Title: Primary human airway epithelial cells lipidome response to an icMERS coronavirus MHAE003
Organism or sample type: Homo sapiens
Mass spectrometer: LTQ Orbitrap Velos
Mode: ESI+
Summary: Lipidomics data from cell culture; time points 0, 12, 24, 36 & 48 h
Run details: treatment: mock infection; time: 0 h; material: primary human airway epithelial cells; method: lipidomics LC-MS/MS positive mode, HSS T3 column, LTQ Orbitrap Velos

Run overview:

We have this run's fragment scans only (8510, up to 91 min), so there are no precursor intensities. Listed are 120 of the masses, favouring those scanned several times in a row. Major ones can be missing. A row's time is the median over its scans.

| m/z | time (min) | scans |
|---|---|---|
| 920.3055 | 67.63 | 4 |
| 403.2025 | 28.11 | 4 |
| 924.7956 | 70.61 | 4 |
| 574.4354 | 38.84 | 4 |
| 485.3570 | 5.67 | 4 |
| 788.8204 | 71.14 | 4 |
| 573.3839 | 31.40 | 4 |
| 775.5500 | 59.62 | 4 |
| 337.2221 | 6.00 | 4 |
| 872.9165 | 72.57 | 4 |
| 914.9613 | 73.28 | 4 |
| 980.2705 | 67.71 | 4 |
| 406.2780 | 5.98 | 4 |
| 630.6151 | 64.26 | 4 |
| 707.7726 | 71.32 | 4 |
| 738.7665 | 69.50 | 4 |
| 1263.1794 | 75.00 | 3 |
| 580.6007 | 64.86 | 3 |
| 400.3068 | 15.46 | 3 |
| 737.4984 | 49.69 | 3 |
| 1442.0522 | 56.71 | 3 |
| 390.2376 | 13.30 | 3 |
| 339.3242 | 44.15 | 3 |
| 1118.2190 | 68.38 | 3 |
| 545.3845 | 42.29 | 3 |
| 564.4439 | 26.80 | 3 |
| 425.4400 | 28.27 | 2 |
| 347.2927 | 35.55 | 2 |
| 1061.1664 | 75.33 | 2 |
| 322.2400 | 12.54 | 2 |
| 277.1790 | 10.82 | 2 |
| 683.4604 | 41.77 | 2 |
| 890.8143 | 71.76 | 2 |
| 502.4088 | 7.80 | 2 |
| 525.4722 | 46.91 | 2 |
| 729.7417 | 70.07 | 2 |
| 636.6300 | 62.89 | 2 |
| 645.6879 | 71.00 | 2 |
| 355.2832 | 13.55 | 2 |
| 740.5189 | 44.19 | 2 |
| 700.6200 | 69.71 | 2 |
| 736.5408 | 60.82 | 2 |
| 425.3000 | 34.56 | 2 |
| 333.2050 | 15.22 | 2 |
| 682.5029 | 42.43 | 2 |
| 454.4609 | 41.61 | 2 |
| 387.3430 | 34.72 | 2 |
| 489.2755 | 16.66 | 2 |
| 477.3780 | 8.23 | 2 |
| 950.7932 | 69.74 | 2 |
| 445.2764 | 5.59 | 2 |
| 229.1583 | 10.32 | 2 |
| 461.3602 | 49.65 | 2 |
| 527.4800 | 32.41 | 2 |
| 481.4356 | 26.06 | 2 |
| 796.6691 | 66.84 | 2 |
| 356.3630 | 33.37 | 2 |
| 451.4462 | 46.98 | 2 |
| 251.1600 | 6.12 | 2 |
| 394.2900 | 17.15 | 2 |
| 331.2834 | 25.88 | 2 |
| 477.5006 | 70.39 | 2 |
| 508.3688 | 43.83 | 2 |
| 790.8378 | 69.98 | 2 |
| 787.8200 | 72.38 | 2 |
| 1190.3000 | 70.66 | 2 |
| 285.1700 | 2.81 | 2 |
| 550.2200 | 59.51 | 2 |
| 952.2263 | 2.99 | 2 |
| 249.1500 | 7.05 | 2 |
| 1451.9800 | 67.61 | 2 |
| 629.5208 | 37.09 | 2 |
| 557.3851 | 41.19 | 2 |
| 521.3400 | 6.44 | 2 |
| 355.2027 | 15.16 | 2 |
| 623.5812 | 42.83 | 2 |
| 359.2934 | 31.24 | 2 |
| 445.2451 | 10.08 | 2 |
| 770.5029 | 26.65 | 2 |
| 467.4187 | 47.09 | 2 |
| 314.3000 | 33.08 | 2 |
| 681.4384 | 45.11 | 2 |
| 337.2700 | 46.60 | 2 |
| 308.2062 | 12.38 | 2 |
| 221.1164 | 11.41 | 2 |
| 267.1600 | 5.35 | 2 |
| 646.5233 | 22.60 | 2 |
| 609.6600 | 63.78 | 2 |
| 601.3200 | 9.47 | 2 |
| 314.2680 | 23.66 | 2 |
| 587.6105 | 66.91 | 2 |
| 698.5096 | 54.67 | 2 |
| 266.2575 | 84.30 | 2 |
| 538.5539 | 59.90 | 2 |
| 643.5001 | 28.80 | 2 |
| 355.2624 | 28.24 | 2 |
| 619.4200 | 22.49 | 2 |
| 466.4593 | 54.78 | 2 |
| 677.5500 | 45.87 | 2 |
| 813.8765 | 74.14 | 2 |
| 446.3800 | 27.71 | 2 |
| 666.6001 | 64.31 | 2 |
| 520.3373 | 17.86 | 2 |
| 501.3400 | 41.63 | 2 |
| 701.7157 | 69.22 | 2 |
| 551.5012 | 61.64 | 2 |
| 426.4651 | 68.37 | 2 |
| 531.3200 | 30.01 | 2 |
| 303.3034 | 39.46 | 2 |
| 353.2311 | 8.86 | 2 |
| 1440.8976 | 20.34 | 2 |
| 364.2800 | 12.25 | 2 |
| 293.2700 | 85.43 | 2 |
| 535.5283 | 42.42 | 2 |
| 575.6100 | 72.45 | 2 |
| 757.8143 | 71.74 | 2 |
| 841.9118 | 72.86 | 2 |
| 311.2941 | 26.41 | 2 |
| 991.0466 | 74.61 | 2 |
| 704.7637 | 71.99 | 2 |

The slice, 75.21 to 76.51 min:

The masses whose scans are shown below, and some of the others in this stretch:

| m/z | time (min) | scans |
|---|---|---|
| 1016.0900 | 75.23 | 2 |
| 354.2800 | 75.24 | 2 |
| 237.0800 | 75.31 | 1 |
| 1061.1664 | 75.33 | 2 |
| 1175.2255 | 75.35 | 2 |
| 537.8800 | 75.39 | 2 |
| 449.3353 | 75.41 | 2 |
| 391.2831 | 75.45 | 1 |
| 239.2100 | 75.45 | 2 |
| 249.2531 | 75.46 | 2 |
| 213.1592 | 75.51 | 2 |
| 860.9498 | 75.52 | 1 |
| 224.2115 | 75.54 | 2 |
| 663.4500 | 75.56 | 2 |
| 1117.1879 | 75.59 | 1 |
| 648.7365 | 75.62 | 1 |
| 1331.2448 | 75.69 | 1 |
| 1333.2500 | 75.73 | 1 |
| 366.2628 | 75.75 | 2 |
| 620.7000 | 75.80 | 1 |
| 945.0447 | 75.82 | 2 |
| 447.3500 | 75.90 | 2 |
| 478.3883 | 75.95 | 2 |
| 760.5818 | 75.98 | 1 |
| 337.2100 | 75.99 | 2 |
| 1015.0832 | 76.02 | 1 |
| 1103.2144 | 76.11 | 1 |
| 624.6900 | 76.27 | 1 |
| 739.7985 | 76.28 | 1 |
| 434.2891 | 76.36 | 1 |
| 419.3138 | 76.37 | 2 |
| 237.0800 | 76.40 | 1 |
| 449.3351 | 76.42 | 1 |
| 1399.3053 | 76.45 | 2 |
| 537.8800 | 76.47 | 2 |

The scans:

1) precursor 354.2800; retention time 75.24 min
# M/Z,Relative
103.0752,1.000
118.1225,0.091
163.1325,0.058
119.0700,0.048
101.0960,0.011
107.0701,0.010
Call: Fragments with one fitting formula: 163.1325 C8H19O3+, 118.1225 C6H16NO+.

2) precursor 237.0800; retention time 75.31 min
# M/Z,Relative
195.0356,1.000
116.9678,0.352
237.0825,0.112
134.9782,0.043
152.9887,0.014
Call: Likely inorganic or metal-containing ion.

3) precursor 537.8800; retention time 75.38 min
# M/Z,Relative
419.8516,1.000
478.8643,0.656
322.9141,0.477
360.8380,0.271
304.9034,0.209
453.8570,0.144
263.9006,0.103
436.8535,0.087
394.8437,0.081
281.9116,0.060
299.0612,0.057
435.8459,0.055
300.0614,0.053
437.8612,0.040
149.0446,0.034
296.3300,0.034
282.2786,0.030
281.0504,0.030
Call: Likely inorganic or metal-containing ion.

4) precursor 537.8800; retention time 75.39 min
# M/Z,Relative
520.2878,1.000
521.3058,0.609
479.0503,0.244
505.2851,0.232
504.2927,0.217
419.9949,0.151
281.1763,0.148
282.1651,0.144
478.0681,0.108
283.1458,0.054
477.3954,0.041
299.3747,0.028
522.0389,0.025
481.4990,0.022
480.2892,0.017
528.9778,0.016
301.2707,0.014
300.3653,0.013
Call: Likely inorganic or metal-containing ion. This scan alone may not settle the call.

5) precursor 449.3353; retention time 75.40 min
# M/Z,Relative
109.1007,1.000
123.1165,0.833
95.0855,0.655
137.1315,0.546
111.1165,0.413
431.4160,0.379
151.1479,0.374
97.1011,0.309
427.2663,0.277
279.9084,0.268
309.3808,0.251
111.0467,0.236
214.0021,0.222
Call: Fragments with one fitting formula: 151.1479 C11H19+, 123.1165 C9H15+, 111.1165 C8H15+, 109.1007 C8H13+, 97.1011 C7H13+, 95.0855 C7H11+.

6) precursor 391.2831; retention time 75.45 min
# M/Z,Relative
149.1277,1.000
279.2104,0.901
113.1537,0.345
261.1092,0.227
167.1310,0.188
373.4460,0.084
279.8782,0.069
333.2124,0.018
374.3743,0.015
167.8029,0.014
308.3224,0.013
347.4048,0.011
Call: Ion formula probably C24H39O4+. This scan alone may not settle the call. Some main peaks are unassigned, so the spectrum may be mixed.

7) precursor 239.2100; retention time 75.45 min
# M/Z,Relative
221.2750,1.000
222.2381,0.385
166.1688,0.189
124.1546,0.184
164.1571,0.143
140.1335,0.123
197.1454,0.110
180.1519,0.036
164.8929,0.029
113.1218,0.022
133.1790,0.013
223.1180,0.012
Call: The ion is C14H27N2O+. This scan alone may not settle the call. Some main peaks are unassigned, so the spectrum may be mixed.

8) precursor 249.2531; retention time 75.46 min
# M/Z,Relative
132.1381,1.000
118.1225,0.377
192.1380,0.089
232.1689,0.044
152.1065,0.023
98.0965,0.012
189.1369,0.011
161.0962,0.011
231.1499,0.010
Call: Fragments with one fitting formula: 132.1381 C7H18NO+, 118.1225 C6H16NO+.

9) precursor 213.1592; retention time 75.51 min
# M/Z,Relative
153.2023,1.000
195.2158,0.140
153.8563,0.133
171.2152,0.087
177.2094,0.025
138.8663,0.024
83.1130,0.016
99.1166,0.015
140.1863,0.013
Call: Ion formula probably C11H21N2O2+. Some main peaks are unassigned, so the spectrum may be mixed.

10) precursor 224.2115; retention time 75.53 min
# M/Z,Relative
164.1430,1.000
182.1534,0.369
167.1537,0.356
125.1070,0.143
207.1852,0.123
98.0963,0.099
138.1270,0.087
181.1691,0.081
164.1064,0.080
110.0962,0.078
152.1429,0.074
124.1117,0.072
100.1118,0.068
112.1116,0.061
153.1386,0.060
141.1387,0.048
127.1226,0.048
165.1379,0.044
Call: Likely formula C13H25N3 ([M+H]+, ion C13H26N3+).
Assigned peaks:
- 207.1852 C13H23N2+
- 181.1691 C11H21N2+
- 167.1537 C10H19N2+
- 165.1379 C10H17N2+
- 164.1430 C11H18N+
- 153.1386 C9H17N2+
- 152.1429 C10H18N+
- 141.1387 C8H17N2+
- 138.1270 C9H16N+
- 127.1226 C7H15N2+
- 125.1070 C7H13N2+
- 124.1117 C8H14N+
- 112.1116 C7H14N+
- 110.0962 C7H12N+
- 100.1118 C6H14N+
- 98.0963 C6H12N+
Possible structures for C13H25N3 [M+H]+ (probability):
- CC(C)C1N2CC3(C)CN1CC(C)(C2)C3N 11%
- something else 89%

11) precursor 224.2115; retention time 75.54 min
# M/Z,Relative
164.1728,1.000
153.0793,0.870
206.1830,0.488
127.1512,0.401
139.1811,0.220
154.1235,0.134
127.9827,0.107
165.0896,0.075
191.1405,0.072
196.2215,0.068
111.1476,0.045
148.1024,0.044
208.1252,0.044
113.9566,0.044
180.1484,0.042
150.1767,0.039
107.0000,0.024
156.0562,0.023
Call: The ion is C13H26N3+. This scan alone may not settle the call. Some main peaks are unassigned, so the spectrum may be mixed.

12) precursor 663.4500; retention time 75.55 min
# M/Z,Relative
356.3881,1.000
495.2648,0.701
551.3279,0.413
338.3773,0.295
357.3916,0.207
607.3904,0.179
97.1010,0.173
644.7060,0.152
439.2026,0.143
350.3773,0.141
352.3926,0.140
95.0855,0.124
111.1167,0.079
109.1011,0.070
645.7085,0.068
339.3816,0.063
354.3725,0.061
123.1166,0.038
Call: Ion formula probably C42H64O4P+. The call may need more than this one scan.

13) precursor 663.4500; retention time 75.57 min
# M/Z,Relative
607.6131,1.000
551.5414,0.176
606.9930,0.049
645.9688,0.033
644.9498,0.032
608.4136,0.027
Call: The ion is C42H64O4P+. This scan alone may not settle the call. Some main peaks are unassigned, so the spectrum may be mixed.

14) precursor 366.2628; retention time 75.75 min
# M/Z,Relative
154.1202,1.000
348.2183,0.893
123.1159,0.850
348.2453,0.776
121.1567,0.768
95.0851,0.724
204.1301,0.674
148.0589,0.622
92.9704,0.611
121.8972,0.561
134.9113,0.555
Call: Ion formula probably C21H36NO4+.

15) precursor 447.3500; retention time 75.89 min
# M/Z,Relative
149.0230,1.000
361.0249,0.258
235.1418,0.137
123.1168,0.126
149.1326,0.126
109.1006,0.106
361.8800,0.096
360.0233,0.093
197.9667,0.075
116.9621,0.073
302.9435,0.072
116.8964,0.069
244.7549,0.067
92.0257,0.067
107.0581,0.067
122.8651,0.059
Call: Fragments with one fitting formula: 149.1326 C11H17+, 123.1168 C9H15+, 109.1006 C8H13+.

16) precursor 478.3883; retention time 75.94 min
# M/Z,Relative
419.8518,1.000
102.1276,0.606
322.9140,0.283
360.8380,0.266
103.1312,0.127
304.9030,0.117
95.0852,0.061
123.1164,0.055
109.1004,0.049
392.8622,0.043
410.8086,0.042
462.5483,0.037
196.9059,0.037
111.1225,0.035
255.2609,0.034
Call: Fragments with one fitting formula: 123.1164 C9H15+, 102.1276 C6H16N+, 95.0852 C7H11+.

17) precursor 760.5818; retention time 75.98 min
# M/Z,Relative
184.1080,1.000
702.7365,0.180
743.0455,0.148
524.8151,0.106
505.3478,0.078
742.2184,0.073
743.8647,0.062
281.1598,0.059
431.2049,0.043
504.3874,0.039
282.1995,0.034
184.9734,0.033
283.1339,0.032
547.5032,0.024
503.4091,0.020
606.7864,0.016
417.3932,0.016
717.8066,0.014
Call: Likely the lipid PC 34:1 (C42H82NO8P, [M+H]+).
Assigned peaks:
- 184.1080 C6H19NO3P+

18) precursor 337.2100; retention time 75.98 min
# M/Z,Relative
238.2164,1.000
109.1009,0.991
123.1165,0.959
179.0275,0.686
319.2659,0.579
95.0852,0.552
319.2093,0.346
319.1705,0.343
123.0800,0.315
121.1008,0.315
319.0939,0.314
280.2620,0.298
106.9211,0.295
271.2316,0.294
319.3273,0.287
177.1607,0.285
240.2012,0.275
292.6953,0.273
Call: Ion formula probably C18H29N2O4+.

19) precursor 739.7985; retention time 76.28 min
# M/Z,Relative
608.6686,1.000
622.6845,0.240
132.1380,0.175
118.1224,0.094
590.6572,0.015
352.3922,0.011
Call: Fragments with one fitting formula: 132.1380 C7H18NO+, 118.1224 C6H16NO+.

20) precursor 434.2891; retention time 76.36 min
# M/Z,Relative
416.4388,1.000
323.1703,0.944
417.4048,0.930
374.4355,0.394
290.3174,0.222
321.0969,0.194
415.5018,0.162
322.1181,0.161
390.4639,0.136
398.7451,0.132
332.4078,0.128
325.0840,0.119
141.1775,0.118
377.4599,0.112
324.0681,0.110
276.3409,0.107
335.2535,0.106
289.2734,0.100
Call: Ion formula probably C25H40NO5+. Some main peaks are unassigned, so the spectrum may be mixed.

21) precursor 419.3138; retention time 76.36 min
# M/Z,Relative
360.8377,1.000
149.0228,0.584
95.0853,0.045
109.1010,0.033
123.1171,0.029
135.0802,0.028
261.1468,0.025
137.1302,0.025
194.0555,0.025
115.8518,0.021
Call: Likely formula C26H42O4 ([M+H]+, ion C26H43O4+). Some main peaks are unassigned, so the spectrum may be mixed.

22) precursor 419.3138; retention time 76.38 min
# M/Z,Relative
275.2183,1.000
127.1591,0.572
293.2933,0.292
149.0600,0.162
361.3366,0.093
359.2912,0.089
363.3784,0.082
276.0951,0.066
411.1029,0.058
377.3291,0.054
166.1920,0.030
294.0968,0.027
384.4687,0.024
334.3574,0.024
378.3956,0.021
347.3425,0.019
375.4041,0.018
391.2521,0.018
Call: Ion formula probably C26H43O4+. Some main peaks are unassigned, so the spectrum may be mixed.

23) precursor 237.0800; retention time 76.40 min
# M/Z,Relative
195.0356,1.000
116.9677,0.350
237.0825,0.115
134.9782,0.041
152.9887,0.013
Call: Likely inorganic or metal-containing ion.

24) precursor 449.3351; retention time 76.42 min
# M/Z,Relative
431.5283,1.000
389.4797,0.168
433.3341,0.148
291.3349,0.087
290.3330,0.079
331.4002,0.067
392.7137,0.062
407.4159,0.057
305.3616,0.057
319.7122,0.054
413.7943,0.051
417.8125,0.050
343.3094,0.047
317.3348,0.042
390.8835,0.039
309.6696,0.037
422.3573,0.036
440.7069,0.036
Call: Ion formula probably C26H45N2O4+. This scan alone may not settle the call. Some main peaks are unassigned, so the spectrum may be mixed.

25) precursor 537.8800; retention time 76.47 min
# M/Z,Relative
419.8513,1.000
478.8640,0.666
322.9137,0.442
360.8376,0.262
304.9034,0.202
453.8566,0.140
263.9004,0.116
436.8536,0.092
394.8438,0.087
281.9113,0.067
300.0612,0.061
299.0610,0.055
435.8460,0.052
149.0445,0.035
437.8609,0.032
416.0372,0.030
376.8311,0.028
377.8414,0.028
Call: Likely inorganic or metal-containing ion.

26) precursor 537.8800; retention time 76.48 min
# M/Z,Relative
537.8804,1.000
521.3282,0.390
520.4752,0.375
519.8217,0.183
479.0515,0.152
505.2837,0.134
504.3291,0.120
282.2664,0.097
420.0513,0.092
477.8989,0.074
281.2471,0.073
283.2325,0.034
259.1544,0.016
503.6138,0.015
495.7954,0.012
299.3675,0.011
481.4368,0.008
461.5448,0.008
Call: Likely inorganic or metal-containing ion. This scan alone may not settle the call.

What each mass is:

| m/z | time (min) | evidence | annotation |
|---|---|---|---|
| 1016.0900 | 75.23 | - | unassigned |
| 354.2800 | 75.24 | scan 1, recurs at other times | unassigned (perhaps background, or a peak's tail) |
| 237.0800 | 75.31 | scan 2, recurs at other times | probably an inorganic or metal-containing ion (perhaps background, or a peak's tail) |
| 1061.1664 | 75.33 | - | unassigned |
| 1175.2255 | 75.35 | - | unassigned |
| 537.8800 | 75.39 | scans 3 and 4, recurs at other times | probably an inorganic or metal-containing ion (perhaps background, or a peak's tail) |
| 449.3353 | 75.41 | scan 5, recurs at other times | unassigned (perhaps background, or a peak's tail) |
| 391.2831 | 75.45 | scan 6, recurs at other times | tentatively C24H39O4+ (the spectrum may be mixed) (perhaps background, or a peak's tail) |
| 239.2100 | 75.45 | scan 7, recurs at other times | probably C14H27N2O+ (the spectrum may be mixed) (perhaps background, or a peak's tail) |
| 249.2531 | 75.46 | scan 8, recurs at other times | unassigned (perhaps background, or a peak's tail) |
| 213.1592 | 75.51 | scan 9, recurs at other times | tentatively C11H21N2O2+ (the spectrum may be mixed) (perhaps background, or a peak's tail) |
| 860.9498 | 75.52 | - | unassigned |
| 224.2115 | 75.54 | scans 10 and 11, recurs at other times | probably C13H25N3 [M+H]+ (perhaps background, or a peak's tail) |
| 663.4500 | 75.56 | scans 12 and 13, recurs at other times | tentatively C42H64O4P+ (perhaps background, or a peak's tail) |
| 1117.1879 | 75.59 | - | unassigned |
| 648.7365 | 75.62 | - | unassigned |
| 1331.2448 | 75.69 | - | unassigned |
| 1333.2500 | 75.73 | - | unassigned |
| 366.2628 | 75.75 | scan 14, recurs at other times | tentatively C21H36NO4+ (perhaps background, or a peak's tail) |
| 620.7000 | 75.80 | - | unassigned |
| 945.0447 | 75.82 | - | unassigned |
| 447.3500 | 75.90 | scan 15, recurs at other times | unassigned (perhaps background, or a peak's tail) |
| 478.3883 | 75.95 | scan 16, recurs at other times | unassigned (perhaps background, or a peak's tail) |
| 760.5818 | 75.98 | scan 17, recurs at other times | likely PC 34:1, C42H82NO8P [M+H]+ (perhaps background, or a peak's tail) |
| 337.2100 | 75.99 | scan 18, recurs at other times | tentatively C18H29N2O4+ (perhaps background, or a peak's tail) |
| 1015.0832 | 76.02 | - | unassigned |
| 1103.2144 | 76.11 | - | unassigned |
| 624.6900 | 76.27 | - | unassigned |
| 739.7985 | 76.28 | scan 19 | unassigned |
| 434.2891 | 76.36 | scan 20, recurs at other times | tentatively C25H40NO5+ (the spectrum may be mixed) (perhaps background, or a peak's tail) |
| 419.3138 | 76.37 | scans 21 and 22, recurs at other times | probably C26H42O4 [M+H]+ (the spectrum may be mixed) (perhaps background, or a peak's tail) |
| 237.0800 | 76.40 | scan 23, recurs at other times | probably an inorganic or metal-containing ion (perhaps background, or a peak's tail) |
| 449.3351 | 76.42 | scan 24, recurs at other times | tentatively C26H45N2O4+ (the spectrum may be mixed) (perhaps background, or a peak's tail) |
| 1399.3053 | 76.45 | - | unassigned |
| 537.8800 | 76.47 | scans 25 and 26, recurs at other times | probably an inorganic or metal-containing ion (perhaps background, or a peak's tail) |